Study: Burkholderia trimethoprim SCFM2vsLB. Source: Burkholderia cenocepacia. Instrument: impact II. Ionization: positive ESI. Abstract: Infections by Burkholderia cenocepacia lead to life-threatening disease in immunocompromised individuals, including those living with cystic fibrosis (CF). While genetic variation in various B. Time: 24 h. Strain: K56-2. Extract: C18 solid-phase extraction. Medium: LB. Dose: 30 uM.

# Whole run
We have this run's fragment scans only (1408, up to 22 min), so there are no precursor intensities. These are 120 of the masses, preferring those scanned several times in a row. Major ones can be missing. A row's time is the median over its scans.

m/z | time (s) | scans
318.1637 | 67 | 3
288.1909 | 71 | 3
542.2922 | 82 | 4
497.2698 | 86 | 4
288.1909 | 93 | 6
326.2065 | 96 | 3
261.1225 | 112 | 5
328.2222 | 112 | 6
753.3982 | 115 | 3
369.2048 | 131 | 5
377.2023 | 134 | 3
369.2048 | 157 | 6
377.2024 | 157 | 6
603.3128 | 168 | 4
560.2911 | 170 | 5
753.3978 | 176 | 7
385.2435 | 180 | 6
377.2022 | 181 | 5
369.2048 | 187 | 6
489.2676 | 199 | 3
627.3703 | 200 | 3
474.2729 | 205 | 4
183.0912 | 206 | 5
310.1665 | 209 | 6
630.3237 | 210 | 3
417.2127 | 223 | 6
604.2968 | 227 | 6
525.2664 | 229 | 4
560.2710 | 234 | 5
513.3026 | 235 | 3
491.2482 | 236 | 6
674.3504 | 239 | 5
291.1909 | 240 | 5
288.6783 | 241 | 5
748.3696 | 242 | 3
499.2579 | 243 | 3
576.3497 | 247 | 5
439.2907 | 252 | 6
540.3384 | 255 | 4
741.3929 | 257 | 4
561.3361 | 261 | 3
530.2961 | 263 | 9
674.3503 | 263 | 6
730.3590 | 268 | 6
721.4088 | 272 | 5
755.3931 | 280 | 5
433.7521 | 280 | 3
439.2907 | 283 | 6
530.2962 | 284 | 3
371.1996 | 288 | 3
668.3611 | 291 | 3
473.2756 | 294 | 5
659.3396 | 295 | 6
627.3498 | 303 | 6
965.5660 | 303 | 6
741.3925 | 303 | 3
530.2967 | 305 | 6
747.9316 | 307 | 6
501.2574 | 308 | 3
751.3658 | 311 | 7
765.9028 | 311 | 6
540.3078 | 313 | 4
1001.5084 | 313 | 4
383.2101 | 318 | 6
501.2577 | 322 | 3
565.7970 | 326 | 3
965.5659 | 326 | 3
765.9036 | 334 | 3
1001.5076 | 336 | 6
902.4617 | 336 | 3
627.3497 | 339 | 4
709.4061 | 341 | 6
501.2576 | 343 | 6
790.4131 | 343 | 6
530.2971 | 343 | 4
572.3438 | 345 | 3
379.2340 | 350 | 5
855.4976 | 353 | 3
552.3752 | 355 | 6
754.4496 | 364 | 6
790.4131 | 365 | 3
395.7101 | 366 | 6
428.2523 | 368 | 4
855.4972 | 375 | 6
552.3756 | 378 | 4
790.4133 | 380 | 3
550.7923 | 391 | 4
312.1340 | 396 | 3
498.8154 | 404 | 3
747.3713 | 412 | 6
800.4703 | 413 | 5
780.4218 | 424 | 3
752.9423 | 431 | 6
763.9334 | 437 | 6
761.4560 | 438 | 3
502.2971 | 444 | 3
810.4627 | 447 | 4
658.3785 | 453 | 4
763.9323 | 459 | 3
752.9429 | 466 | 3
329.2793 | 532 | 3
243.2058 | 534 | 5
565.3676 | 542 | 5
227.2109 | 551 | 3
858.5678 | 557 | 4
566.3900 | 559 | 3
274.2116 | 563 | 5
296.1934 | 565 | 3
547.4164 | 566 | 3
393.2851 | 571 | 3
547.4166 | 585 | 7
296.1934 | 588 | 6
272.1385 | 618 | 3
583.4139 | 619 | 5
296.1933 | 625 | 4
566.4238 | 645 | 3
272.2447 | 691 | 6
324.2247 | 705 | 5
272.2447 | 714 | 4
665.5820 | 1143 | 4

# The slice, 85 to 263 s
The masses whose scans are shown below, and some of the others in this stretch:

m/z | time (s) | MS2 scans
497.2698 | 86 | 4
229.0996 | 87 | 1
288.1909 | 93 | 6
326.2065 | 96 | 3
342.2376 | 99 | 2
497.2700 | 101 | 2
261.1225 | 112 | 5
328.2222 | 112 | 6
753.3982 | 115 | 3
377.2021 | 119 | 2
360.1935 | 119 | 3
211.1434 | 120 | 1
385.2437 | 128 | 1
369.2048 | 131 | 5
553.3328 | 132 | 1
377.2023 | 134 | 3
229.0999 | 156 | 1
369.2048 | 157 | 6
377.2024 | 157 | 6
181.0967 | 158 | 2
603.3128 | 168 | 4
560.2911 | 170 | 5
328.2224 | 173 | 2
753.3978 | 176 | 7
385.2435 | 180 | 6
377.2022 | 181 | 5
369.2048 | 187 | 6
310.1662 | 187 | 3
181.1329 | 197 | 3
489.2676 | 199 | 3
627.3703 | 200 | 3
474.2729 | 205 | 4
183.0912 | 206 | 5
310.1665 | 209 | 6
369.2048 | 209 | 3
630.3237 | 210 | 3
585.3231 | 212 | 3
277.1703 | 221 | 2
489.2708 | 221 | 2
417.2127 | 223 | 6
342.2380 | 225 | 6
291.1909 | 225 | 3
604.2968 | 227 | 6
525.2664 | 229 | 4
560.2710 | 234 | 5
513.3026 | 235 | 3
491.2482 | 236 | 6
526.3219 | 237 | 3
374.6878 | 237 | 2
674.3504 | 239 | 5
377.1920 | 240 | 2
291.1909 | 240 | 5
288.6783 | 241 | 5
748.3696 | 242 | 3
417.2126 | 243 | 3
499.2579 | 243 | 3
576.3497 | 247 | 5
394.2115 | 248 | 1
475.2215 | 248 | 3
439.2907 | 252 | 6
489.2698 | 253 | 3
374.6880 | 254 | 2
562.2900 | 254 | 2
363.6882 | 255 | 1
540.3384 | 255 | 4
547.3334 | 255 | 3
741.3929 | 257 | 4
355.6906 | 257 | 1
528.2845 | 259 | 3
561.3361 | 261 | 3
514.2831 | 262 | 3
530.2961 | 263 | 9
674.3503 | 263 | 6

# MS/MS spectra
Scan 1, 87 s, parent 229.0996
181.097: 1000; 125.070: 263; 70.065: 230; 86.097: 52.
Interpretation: Ion C10H17N2O2S+, likely [M+H]+ of C10H16N2O2S; structure open. (p = 0.98).
Ranked candidates for C10H16N2O2S [M+H]+: cyclo(methionylpropyl), CSCCC1NC(=O)C2CCCN2C1=O (0.42) | other (0.58)
Peak formulas, by exact mass: 70.065 C4H8N+ | 86.097 C5H12N+ | 125.070 C6H9N2O+ | 181.097 C9H13N2O2+ (loss of CH4S)

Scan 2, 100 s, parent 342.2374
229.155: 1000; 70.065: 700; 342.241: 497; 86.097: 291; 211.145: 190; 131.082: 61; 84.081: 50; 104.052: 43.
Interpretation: [M+H]+ of C17H31N3O4: diprotin A, CCC(C)C(N)C(=O)N1CCCC1C(=O)NC(C(=O)O)C(C)CC, or an isomer much like it. (p = 0.98). Class: Carboxylic acids and derivatives.
Ranked candidates for C17H31N3O4 [M+H]+: diprotin A, CCC(C)C(N)C(=O)N1CCCC1C(=O)NC(C(=O)O)C(C)CC (0.15) | Leu-Pro-Ile, CCC(C)C(NC(=O)C1CCCN1C(=O)C(N)CC(C)C)C(=O)O (0.04) | Ile-Pro-Leu, CCC(C)C(N)C(=O)N1CCCC1C(=O)NC(CC(C)C)C(=O)O (0.04) | other (0.77)
Peak formulas, by exact mass: 70.065 C4H8N+ | 84.081 C5H10N+ | 86.097 C5H12N+ | 211.145 C11H19N2O2+ | 229.155 C11H21N2O3+ | 342.241 precursor

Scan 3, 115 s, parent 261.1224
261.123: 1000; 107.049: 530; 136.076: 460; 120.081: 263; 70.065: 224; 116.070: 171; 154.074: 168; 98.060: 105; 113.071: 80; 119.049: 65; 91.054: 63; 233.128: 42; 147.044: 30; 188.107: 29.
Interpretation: Tentative: cyclo(tyrosyl-prolyl) (C14H16N2O3, [M+H]+), O=C1C(Cc2ccc(O)cc2)N=C(O)C2CCCN12, or a close isomer. Compound class: Carboxylic acids and derivatives.
Peak formulas, by exact mass: 70.065 C4H8N+ | 98.060 C5H8NO+ | 107.049 C7H7O+ | 113.071 C5H9N2O+ | 119.049 C8H7O+ | 136.076 C8H10NO+ | 147.044 C9H7O2+ | 154.074 C7H10N2O2+• | 188.107 C12H14NO+ (loss of C2H3NO2) | 233.128 C13H17N2O2+ (loss of CO) | 261.123 precursor

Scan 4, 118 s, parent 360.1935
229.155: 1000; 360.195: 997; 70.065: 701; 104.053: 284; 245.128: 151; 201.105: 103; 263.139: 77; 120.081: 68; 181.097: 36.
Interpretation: Ion C16H30N3O4S+, likely [M+H]+ of C16H29N3O4S; structure open. (p = 0.88).
Ranked candidates for C16H29N3O4S [M+H]+: Met-Pro-Leu, CSCCC(N)C(=O)N1CCCC1C(=O)NC(CC(C)C)C(=O)O (0.20) | Met-Pro-Ile, CCC(C)C(NC(=O)C1CCCN1C(=O)C(N)CCSC)C(=O)O (0.17) | other (0.63)
Peak formulas, by exact mass: 70.065 C4H8N+ | 104.053 C4H10NS+ | 120.081 C8H10N+ | 201.105 C9H17N2OS+ | 229.155 C11H21N2O3+ | 245.128 C14H17N2O2+ | 263.139 C14H19N2O3+ | 360.195 precursor

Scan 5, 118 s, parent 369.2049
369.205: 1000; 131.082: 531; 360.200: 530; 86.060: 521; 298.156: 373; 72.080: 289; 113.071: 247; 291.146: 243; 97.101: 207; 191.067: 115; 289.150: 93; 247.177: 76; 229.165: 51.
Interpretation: By mass alone: 131.082 C5H11N2O2+, 113.071 C5H9N2O+, 97.101 C7H13+, 86.060 C4H8NO+, 72.080 C4H10N+.

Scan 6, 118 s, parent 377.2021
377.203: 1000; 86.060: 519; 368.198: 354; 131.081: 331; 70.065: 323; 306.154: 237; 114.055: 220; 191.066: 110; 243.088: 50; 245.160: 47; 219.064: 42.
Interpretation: By mass alone: 131.081 C5H11N2O2+, 114.055 C5H8NO2+, 86.060 C4H8NO+, 70.065 C4H8N+.

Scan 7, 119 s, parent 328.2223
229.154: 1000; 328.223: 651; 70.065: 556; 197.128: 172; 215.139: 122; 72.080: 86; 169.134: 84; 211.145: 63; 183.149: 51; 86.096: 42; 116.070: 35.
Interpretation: [M+H]+ of C16H29N3O4; a weak lead is Diprotin B, CC(C)CC(NC(=O)C1CCCN1C(=O)C(N)C(C)C)C(=O)O or something close to it. (p = 0.52). Class: Carboxylic acids and derivatives.
Ranked candidates for C16H29N3O4 [M+H]+: Diprotin B, CC(C)CC(NC(=O)C1CCCN1C(=O)C(N)C(C)C)C(=O)O (0.30) | CCC(C)C(NC(=O)C1CCCN1C(=O)C(N)C(C)C)C(=O)O (0.11) | other (0.59)
Peak formulas, by exact mass: 70.065 C4H8N+ | 72.080 C4H10N+ | 86.096 C5H12N+ | 169.134 C9H17N2O+ | 183.149 C10H19N2O+ | 197.128 C10H17N2O2+ | 211.145 C11H19N2O2+ | 215.139 C10H19N2O3+ | 229.154 C11H21N2O3+ (loss of C5H9NO) | 328.223 precursor

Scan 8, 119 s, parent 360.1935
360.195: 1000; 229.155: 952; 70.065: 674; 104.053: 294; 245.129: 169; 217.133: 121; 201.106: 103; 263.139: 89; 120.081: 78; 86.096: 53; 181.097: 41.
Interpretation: Ion C16H30N3O4S+, likely [M+H]+ of C16H29N3O4S; structure open. (p = 0.89).
Ranked candidates for C16H29N3O4S [M+H]+: Met-Pro-Leu, CSCCC(N)C(=O)N1CCCC1C(=O)NC(CC(C)C)C(=O)O (0.20) | Met-Pro-Ile, CCC(C)C(NC(=O)C1CCCN1C(=O)C(N)CCSC)C(=O)O (0.17) | other (0.63)
Peak formulas, by exact mass: 70.065 C4H8N+ | 86.096 C5H12N+ | 104.053 C4H10NS+ | 120.081 C8H10N+ | 181.097 C9H13N2O2+ | 201.106 C9H17N2OS+ | 217.133 C13H17N2O+ | 229.155 C11H21N2O3+ | 263.139 C14H19N2O3+ | 360.195 precursor

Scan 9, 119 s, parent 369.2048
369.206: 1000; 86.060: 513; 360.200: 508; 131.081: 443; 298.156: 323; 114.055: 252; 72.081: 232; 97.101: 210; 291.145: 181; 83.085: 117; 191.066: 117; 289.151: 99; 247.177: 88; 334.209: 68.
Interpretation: By mass alone: 131.081 C5H11N2O2+, 114.055 C5H8NO2+, 97.101 C7H13+, 86.060 C4H8NO+, 83.085 C6H11+, 72.081 C4H10N+.

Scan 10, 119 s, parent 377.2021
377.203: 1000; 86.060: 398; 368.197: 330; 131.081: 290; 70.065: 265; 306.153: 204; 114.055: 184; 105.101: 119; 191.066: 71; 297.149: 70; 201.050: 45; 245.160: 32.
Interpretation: By mass alone: 131.081 C5H11N2O2+, 114.055 C5H8NO2+, 86.060 C4H8NO+, 70.065 C4H8N+.

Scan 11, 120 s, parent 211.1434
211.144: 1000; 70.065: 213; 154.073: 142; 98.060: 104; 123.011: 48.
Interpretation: [M+H]+ of C11H18N2O2; a weak lead is Cyclo(proline-leucine), CC(C)CC1NC(=O)C2CCCN2C1=O or something close to it. (p = 0.63). Class: Carboxylic acids and derivatives.
Peak formulas, by exact mass: 70.065 C4H8N+ | 98.060 C5H8NO+ | 154.073 C7H10N2O2+• | 211.144 precursor

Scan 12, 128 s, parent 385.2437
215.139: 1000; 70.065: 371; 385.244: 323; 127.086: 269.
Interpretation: Ion C18H33N4O5+, likely [M+H]+ of C18H32N4O5; structure open. (p = 0.99). Class: Polypeptides.
Ranked candidates for C18H32N4O5 [M+H]+: CC(C)CC(N)C(=O)NCC(=O)N1CCCC1C(=O)NC(C(=O)O)C(C)C (in silico) (0.06) | CCC(C)C(N)C(=O)NCC(=O)N1CCCC1C(=O)NC(C(=O)O)C(C)C (in silico) (0.05) | other (0.89)
Peak formulas, by exact mass: 70.065 C4H8N+ | 127.086 C6H11N2O+ | 215.139 C10H19N2O3+ | 385.244 precursor

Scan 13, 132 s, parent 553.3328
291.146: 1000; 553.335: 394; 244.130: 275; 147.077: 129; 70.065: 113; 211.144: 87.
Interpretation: By mass alone: 147.077 C5H11N2O3+, 70.065 C4H8N+.

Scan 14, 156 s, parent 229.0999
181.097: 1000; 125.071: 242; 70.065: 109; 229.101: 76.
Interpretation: Ion C10H17N2O2S+, likely [M+H]+ of C10H16N2O2S; structure open. (p = 0.98).
Ranked candidates for C10H16N2O2S [M+H]+: cyclo(methionylpropyl), CSCCC1NC(=O)C2CCCN2C1=O (0.36) | other (0.64)
Peak formulas, by exact mass: 70.065 C4H8N+ | 125.071 C6H9N2O+ | 181.097 C9H13N2O2+ (loss of CH4S) | 229.101 precursor

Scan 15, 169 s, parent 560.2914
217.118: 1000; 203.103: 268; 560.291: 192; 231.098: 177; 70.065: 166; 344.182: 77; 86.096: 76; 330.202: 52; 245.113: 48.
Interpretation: Ion C24H42N5O10+, likely [M+H]+ of C24H41N5O10; structure open. (p = 0.96). Class: Polypeptides.
Ranked candidates for C24H41N5O10 [M+H]+: CCC(C)C(NC(=O)C(CCC(=O)O)NC(=O)C(N)C(C)O)C(=O)N1CCCC1C(=O)NC(C(=O)O)C(C)O (in silico) (0.12) | CC(C)CC(NC(=O)C(CCC(=O)O)NC(=O)C(N)C(C)O)C(=O)N1CCCC1C(=O)NC(C(=O)O)C(C)O (in silico) (0.07) | other (0.81)
Peak formulas, by exact mass: 70.065 C4H8N+ | 86.096 C5H12N+ | 203.103 C8H15N2O4+ | 217.118 C9H17N2O4+ | 231.098 C9H15N2O5+ | 245.113 C10H17N2O5+ | 330.202 C15H28N3O5+ | 344.182 C15H26N3O6+ | 560.291 precursor

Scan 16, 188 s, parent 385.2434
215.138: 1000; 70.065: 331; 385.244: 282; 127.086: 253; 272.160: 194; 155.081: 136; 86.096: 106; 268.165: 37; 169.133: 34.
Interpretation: Ion C18H33N4O5+, likely [M+H]+ of C18H32N4O5; structure open. (p = 1.00).
Ranked candidates for C18H32N4O5 [M+H]+: CC(C)CC(N)C(=O)NCC(=O)N1CCCC1C(=O)NC(C(=O)O)C(C)C (in silico) (0.11) | CCC(C)C(N)C(=O)NCC(=O)N1CCCC1C(=O)NC(C(=O)O)C(C)C (in silico) (0.09) | other (0.80)
Peak formulas, by exact mass: 70.065 C4H8N+ | 86.096 C5H12N+ | 127.086 C6H11N2O+ | 155.081 C7H11N2O2+ | 215.138 C10H19N2O3+ | 272.160 C12H22N3O4+ | 385.244 precursor

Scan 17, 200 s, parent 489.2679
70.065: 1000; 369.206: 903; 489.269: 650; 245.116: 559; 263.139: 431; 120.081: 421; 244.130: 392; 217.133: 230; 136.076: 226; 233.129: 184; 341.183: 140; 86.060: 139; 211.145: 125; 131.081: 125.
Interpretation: By mass alone: 136.076 C8H10NO+, 131.081 C5H11N2O2+, 120.081 C8H10N+, 86.060 C4H8NO+, 70.065 C4H8N+.

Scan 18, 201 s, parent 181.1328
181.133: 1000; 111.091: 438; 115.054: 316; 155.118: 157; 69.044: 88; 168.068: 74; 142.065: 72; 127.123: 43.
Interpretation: Ion C10H17N2O+, likely [M+H]+ of C10H16N2O; structure open. (p = 0.88).
Ranked candidates for C10H16N2O [M+H]+: 2-(2-propan-2-ylimidazol-1-yl)cyclobutan-1-ol, CC(C)c1nccn1C1CCC1O (0.12) | other (0.88)
Peak formulas, by exact mass: 69.044 C3H5N2+ | 111.091 C6H11N2+ (loss of C4H6O) | 127.123 C7H15N2+ (loss of C3H2O) | 155.118 C8H15N2O+ (loss of C2H2) | 181.133 precursor

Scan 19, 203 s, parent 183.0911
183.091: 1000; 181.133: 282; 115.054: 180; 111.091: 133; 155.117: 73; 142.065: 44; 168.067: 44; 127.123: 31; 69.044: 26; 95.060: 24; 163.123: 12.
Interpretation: [M+H]+ of C12H10N2, probably Harman, Cc1nccc2c1[nH]c1ccccc12.

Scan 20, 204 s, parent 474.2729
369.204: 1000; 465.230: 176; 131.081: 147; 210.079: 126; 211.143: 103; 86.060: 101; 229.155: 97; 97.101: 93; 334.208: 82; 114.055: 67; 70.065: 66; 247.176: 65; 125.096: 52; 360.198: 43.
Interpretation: By mass alone: 125.096 C8H13O+, 114.055 C5H8NO2+, 97.101 C7H13+, 86.060 C4H8NO+, 70.065 C4H8N+.

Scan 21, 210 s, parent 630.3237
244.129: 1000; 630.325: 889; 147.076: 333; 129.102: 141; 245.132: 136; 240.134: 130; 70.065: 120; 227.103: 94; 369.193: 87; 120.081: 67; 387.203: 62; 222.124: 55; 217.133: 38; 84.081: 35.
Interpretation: Ion C30H44N7O8+, likely [M+H]+ of C30H43N7O8; structure open. (p = 0.98). Class: Polypeptides.
Ranked candidates for C30H43N7O8 [M+H]+: NCCCCC(NC(=O)C1CCC(=O)N1)C(=O)NC(Cc1ccccc1)C(=O)N1CCCC1C(=O)NC(CCC(N)=O)C(=O)O (in silico) (0.23) | other (0.77)
Peak formulas, by exact mass: 70.065 C4H8N+ | 120.081 C8H10N+ | 129.102 C6H13N2O+ | 147.076 C5H11N2O3+ | 222.124 C11H16N3O2+ | 227.103 C10H15N2O4+ | 240.134 C11H18N3O3+ | 387.203 C20H27N4O4+ | 630.325 precursor

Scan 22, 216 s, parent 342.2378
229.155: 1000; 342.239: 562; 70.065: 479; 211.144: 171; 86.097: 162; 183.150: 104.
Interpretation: [M+H]+ of diprotin A (C17H31N3O4); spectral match. C1CC(C(=O)NC(C(=O)O)C(C)CC)N(C(=O)C(N)C(C)CC)C1 Stereochemistry is not determined. Class: Organic acids and derivatives / Carboxylic acids and derivatives.
Peak formulas, by exact mass: 70.065 C4H8N+ | 86.097 C5H12N+ | 183.150 C10H19N2O+ | 211.144 C11H19N2O2+ | 229.155 C11H21N2O3+ | 342.239 precursor

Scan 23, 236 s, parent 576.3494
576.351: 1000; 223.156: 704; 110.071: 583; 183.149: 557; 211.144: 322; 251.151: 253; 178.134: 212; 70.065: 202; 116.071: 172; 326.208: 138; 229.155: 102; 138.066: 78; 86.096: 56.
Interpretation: Ion C28H46N7O6+, likely [M+H]+ of C28H45N7O6; structure open. (p = 1.00). Class: Polypeptides.
Peak formulas, by exact mass: 70.065 C4H8N+ | 86.096 C5H12N+ | 110.071 C5H8N3+ | 116.071 C5H10NO2+ | 138.066 C6H8N3O+ | 178.134 C10H16N3+ | 183.149 C10H19N2O+ | 211.144 C11H19N2O2+ | 223.156 C11H19N4O+ | 229.155 C11H21N2O3+ | 251.151 C12H19N4O2+ | 326.208 C17H24N7+ | 576.351 precursor

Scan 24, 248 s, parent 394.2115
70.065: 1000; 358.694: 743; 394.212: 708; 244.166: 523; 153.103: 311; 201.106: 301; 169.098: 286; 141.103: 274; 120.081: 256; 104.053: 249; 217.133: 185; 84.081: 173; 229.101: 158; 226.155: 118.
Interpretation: By mass alone: 141.103 C7H13N2O+, 120.081 C8H10N+, 84.081 C5H10N+, 70.065 C4H8N+.

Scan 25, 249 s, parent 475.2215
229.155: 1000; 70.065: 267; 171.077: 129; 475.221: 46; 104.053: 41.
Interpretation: Ion formula C20H35N4O7S+; adduct and structure open. (p = 1.00).
Peak formulas, by exact mass: 70.065 C4H8N+ | 104.053 C4H10NS+ | 171.077 C7H11N2O3+ | 229.155 C11H21N2O3+ | 475.221 precursor

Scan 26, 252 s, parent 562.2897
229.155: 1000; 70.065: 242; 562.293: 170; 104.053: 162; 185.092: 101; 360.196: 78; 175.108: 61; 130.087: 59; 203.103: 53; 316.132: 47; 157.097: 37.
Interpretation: Ion C24H44N5O8S+, likely [M+H]+ of C24H43N5O8S; structure open. (p = 0.95).
Ranked candidates for C24H43N5O8S [M+H]+: CSCCC(NC(=O)C(NC(=O)C(N)C(C)O)C(C)O)C(=O)N1CCCC1C(=O)NC(CC(C)C)C(=O)O (in silico) (0.07) | CCC(C)C(NC(=O)C1CCCN1C(=O)C(CCSC)NC(=O)C(NC(=O)C(N)C(C)O)C(C)O)C(=O)O (in silico) (0.05) | other (0.88)
Peak formulas, by exact mass: 70.065 C4H8N+ | 104.053 C4H10NS+ | 130.087 C6H12NO2+ | 175.108 C7H15N2O3+ | 185.092 C8H13N2O3+ | 203.103 C8H15N2O4+ | 229.155 C11H21N2O3+ | 316.132 C13H22N3O4S+ | 360.196 C16H30N3O4S+ | 562.293 precursor

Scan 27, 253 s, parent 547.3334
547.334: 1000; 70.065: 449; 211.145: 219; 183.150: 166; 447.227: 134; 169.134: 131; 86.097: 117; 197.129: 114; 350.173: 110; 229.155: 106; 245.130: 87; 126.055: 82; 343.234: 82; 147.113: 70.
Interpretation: By mass alone: 147.113 C6H15N2O2+, 126.055 C6H8NO2+, 86.097 C5H12N+, 70.065 C4H8N+.

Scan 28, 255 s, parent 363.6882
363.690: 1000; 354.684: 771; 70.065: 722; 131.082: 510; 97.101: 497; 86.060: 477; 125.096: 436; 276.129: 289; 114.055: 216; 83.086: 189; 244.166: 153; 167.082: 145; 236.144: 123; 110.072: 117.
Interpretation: By mass alone: 131.082 C5H11N2O2+, 125.096 C8H13O+, 114.055 C5H8NO2+, 97.101 C7H13+, 86.060 C4H8NO+, 83.086 C6H11+, 70.065 C4H8N+.

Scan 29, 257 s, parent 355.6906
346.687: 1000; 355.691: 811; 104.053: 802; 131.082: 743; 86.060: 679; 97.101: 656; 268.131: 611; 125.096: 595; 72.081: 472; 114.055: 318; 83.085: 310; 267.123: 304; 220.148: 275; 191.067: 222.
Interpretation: By mass alone: 131.082 C5H11N2O2+, 125.096 C8H13O+, 114.055 C5H8NO2+, 97.101 C7H13+, 86.060 C4H8NO+, 83.085 C6H11+, 72.081 C4H10N+.

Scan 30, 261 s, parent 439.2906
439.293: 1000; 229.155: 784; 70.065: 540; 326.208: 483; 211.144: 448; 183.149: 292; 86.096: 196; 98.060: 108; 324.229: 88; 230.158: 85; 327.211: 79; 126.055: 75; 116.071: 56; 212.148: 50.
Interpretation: Ion C22H39N4O5+, likely [M+H]+ of C22H38N4O5; structure open. (p = 0.99).
Ranked candidates for C22H38N4O5 [M+H]+: CC(C)CC(N)C(=O)N1CCCC1C(=O)N1CCCC1C(=O)NC(CC(C)C)C(=O)O (0.04) | CCC(C)C(NC(=O)C1CCCN1C(=O)C1CCCN1C(=O)C(N)CC(C)C)C(=O)O (in silico) (0.04) | CCC(C)C(N)C(=O)N1CCCC1C(=O)N1CCCC1C(=O)NC(C(=O)O)C(C)CC (in silico) (0.03) | CCC(C)C(N)C(=O)N1CCCC1C(=O)N1CCCC1C(=O)NC(CC(C)C)C(=O)O (in silico) (0.03) | other (0.86)
Peak formulas, by exact mass: 70.065 C4H8N+ | 86.096 C5H12N+ | 98.060 C5H8NO+ | 116.071 C5H10NO2+ | 126.055 C6H8NO2+ | 183.149 C10H19N2O+ | 211.144 C11H19N2O2+ | 229.155 C11H21N2O3+ | 324.229 C19H32O4+• | 326.208 C16H28N3O4+ | 439.293 precursor

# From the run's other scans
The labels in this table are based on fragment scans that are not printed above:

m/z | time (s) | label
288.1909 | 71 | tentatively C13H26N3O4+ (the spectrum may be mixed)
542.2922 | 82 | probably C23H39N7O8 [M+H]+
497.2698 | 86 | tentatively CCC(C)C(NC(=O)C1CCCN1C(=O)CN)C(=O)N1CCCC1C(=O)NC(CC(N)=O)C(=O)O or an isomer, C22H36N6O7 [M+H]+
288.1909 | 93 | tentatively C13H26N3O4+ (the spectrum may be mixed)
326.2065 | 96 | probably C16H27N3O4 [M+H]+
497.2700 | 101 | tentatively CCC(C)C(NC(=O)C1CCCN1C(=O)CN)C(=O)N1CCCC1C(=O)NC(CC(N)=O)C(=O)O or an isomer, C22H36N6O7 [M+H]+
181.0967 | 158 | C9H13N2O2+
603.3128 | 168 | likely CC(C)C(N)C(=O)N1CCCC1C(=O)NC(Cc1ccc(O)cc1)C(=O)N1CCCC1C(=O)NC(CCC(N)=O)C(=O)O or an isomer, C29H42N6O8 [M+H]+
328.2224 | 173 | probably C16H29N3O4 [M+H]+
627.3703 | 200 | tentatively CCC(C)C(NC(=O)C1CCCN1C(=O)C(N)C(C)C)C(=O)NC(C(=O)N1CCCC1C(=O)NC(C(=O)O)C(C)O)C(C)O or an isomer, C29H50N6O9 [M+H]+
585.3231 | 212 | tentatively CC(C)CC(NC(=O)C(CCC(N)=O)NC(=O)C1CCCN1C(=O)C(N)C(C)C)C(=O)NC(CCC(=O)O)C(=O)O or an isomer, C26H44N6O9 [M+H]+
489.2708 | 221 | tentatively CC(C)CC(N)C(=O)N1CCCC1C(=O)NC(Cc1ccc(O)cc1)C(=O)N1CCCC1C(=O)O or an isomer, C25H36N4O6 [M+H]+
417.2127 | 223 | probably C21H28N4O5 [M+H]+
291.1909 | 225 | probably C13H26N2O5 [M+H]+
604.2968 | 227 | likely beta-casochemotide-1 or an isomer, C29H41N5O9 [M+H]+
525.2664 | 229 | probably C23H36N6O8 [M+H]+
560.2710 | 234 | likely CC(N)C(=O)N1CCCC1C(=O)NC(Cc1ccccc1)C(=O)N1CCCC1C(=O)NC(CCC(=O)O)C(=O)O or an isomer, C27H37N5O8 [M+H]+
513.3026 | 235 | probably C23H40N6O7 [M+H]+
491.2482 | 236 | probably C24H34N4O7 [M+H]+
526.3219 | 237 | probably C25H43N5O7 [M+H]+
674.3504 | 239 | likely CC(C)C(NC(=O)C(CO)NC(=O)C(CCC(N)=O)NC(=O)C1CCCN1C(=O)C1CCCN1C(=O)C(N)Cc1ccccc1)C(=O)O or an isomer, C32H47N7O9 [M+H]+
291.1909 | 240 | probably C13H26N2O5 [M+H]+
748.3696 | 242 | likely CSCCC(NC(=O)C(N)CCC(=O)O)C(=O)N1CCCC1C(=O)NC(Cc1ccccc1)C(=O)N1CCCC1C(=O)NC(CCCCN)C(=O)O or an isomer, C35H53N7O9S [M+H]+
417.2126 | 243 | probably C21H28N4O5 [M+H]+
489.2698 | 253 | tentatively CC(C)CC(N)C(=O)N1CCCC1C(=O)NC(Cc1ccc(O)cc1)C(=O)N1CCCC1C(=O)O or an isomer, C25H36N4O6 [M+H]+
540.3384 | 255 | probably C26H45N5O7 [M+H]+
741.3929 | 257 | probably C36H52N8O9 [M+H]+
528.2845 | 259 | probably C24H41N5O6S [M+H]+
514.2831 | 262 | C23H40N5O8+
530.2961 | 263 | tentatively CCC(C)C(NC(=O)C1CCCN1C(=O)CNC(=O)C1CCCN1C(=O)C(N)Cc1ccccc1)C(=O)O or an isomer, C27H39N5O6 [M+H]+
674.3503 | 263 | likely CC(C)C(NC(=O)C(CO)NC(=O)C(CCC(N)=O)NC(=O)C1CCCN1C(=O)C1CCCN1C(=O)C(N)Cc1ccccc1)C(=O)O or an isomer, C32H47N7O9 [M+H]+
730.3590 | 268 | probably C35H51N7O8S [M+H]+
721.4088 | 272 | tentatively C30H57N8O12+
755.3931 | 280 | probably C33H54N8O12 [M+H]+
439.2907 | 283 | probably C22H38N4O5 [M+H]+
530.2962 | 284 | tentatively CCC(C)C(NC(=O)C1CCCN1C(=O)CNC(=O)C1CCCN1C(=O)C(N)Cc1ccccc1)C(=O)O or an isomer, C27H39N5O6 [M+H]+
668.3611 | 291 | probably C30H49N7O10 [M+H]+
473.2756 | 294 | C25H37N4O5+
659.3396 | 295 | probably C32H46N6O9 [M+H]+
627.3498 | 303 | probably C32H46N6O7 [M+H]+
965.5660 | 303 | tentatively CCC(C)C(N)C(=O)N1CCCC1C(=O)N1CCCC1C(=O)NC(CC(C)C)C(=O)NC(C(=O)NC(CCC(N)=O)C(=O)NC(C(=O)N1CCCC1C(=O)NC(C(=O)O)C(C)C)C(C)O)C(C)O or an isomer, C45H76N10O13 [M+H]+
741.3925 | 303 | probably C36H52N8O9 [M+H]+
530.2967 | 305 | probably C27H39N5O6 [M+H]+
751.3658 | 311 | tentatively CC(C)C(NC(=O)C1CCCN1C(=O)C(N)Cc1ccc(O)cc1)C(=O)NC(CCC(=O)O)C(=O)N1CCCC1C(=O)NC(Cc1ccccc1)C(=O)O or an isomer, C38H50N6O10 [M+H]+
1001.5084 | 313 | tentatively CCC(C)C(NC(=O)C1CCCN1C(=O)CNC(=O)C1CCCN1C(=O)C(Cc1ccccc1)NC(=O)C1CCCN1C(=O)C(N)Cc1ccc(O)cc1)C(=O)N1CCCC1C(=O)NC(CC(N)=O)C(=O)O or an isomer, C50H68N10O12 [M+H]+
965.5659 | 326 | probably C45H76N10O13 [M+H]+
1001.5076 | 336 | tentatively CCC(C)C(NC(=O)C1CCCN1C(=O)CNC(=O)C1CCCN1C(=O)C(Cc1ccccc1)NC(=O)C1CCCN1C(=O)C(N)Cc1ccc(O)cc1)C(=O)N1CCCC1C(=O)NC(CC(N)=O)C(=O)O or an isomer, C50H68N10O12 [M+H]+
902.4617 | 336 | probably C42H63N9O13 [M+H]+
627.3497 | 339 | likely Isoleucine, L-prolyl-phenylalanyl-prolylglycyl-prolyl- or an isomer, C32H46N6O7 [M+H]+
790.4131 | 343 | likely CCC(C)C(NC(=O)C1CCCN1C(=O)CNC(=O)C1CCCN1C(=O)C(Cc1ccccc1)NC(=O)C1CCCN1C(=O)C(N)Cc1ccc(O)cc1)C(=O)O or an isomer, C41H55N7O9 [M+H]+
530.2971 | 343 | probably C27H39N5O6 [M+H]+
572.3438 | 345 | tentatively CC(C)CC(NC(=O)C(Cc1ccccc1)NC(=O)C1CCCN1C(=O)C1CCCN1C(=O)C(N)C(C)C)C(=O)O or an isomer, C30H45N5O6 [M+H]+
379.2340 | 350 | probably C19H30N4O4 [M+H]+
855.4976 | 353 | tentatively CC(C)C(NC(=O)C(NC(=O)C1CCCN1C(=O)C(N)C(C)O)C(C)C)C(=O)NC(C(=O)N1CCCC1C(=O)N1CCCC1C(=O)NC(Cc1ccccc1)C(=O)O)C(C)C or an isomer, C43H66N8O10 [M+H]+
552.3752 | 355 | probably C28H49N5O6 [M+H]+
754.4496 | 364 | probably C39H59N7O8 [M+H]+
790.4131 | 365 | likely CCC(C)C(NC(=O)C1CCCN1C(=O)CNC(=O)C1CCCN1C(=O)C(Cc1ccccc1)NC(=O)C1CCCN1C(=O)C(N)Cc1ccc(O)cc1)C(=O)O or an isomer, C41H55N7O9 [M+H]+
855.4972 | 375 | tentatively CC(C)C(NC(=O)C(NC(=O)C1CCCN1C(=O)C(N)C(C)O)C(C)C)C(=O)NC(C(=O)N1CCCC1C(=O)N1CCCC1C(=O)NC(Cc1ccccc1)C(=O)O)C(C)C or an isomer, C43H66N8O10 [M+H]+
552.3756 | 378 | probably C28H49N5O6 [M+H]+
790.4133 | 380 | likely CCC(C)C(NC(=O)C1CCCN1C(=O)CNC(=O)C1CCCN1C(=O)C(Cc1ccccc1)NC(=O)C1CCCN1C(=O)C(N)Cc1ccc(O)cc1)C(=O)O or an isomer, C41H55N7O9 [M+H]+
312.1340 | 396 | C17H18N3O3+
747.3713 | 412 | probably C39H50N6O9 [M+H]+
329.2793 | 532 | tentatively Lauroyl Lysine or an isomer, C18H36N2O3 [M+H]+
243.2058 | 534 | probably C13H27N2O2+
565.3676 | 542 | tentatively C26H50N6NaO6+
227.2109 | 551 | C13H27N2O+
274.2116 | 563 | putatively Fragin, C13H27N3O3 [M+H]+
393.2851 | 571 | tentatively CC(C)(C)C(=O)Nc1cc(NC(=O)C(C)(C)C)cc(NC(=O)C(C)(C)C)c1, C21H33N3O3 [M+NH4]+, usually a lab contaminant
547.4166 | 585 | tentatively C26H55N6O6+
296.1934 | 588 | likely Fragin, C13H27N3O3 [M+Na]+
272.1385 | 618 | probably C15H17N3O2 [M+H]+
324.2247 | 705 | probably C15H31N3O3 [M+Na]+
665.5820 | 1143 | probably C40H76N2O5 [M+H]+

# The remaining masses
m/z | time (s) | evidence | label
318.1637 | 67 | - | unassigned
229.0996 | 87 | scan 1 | probably C10H16N2O2S [M+H]+
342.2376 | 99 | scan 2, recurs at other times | diprotin A or an isomer, C17H31N3O4 [M+H]+ (perhaps background, or a peak's tail)
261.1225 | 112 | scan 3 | tentatively cyclo(tyrosyl-prolyl) or an isomer, C14H16N2O3 [M+H]+
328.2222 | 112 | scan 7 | tentatively Diprotin B or an isomer, C16H29N3O4 [M+H]+
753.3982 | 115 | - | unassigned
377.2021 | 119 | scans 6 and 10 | unassigned
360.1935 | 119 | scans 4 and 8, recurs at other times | probably C16H29N3O4S [M+H]+ (perhaps background, or a peak's tail)
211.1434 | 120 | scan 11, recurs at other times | tentatively Cyclo(proline-leucine) or an isomer, C11H18N2O2 [M+H]+ (perhaps background, or a peak's tail)
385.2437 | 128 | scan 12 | probably C18H32N4O5 [M+H]+
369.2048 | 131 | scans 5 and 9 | unassigned
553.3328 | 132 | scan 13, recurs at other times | unassigned (perhaps background, or a peak's tail)
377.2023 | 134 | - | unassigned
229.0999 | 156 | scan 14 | probably C10H16N2O2S [M+H]+
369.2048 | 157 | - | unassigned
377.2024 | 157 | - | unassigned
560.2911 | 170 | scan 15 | probably C24H41N5O10 [M+H]+
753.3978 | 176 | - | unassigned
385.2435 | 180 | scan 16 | probably C18H32N4O5 [M+H]+
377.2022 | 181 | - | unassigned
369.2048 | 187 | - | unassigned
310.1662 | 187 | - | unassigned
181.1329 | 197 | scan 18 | probably C10H16N2O [M+H]+
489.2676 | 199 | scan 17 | unassigned
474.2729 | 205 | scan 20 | unassigned
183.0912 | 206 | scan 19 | likely Harman, C12H10N2 [M+H]+
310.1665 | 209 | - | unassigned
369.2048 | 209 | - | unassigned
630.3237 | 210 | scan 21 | probably C30H43N7O8 [M+H]+
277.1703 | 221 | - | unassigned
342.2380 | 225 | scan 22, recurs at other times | putatively diprotin A or an isomer, C17H31N3O4 [M+H]+ (perhaps background, or a peak's tail)
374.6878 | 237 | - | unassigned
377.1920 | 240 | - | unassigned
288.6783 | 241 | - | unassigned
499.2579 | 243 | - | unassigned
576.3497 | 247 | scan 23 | probably C28H45N7O6 [M+H]+
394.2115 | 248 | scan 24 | unassigned
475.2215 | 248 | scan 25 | C20H35N4O7S+
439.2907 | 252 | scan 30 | probably C22H38N4O5 [M+H]+
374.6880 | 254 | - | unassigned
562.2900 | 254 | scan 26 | probably C24H43N5O8S [M+H]+
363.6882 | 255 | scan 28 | unassigned
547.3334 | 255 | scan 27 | unassigned
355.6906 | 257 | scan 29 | unassigned
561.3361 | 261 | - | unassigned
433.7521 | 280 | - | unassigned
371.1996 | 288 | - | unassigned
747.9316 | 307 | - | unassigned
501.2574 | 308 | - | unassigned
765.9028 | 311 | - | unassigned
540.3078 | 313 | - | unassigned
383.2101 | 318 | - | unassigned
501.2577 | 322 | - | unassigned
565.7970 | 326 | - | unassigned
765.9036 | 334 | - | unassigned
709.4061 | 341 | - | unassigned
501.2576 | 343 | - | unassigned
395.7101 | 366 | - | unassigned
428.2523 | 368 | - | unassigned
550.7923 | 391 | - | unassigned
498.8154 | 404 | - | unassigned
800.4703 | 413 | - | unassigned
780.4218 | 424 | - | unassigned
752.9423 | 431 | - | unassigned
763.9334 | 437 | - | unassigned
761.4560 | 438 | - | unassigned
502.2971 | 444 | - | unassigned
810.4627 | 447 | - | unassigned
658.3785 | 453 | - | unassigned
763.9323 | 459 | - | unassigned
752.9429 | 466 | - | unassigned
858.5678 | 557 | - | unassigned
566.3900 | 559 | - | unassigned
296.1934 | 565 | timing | probably [M+Na]+ of the molecule that gives 274.2116 (putatively Fragin)
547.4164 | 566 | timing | probably [2M+H]+ of the molecule that gives 274.2116 (putatively Fragin)
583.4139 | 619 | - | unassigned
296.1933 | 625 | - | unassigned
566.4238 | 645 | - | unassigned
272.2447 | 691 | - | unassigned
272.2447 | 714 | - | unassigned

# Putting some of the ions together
- At 563 s, 3 masses probably come from one molecule, putatively Fragin (C13H27N3O3): 274.2116 [M+H]+, 296.1934 [M+Na]+ and 547.4164 [2M+H]+.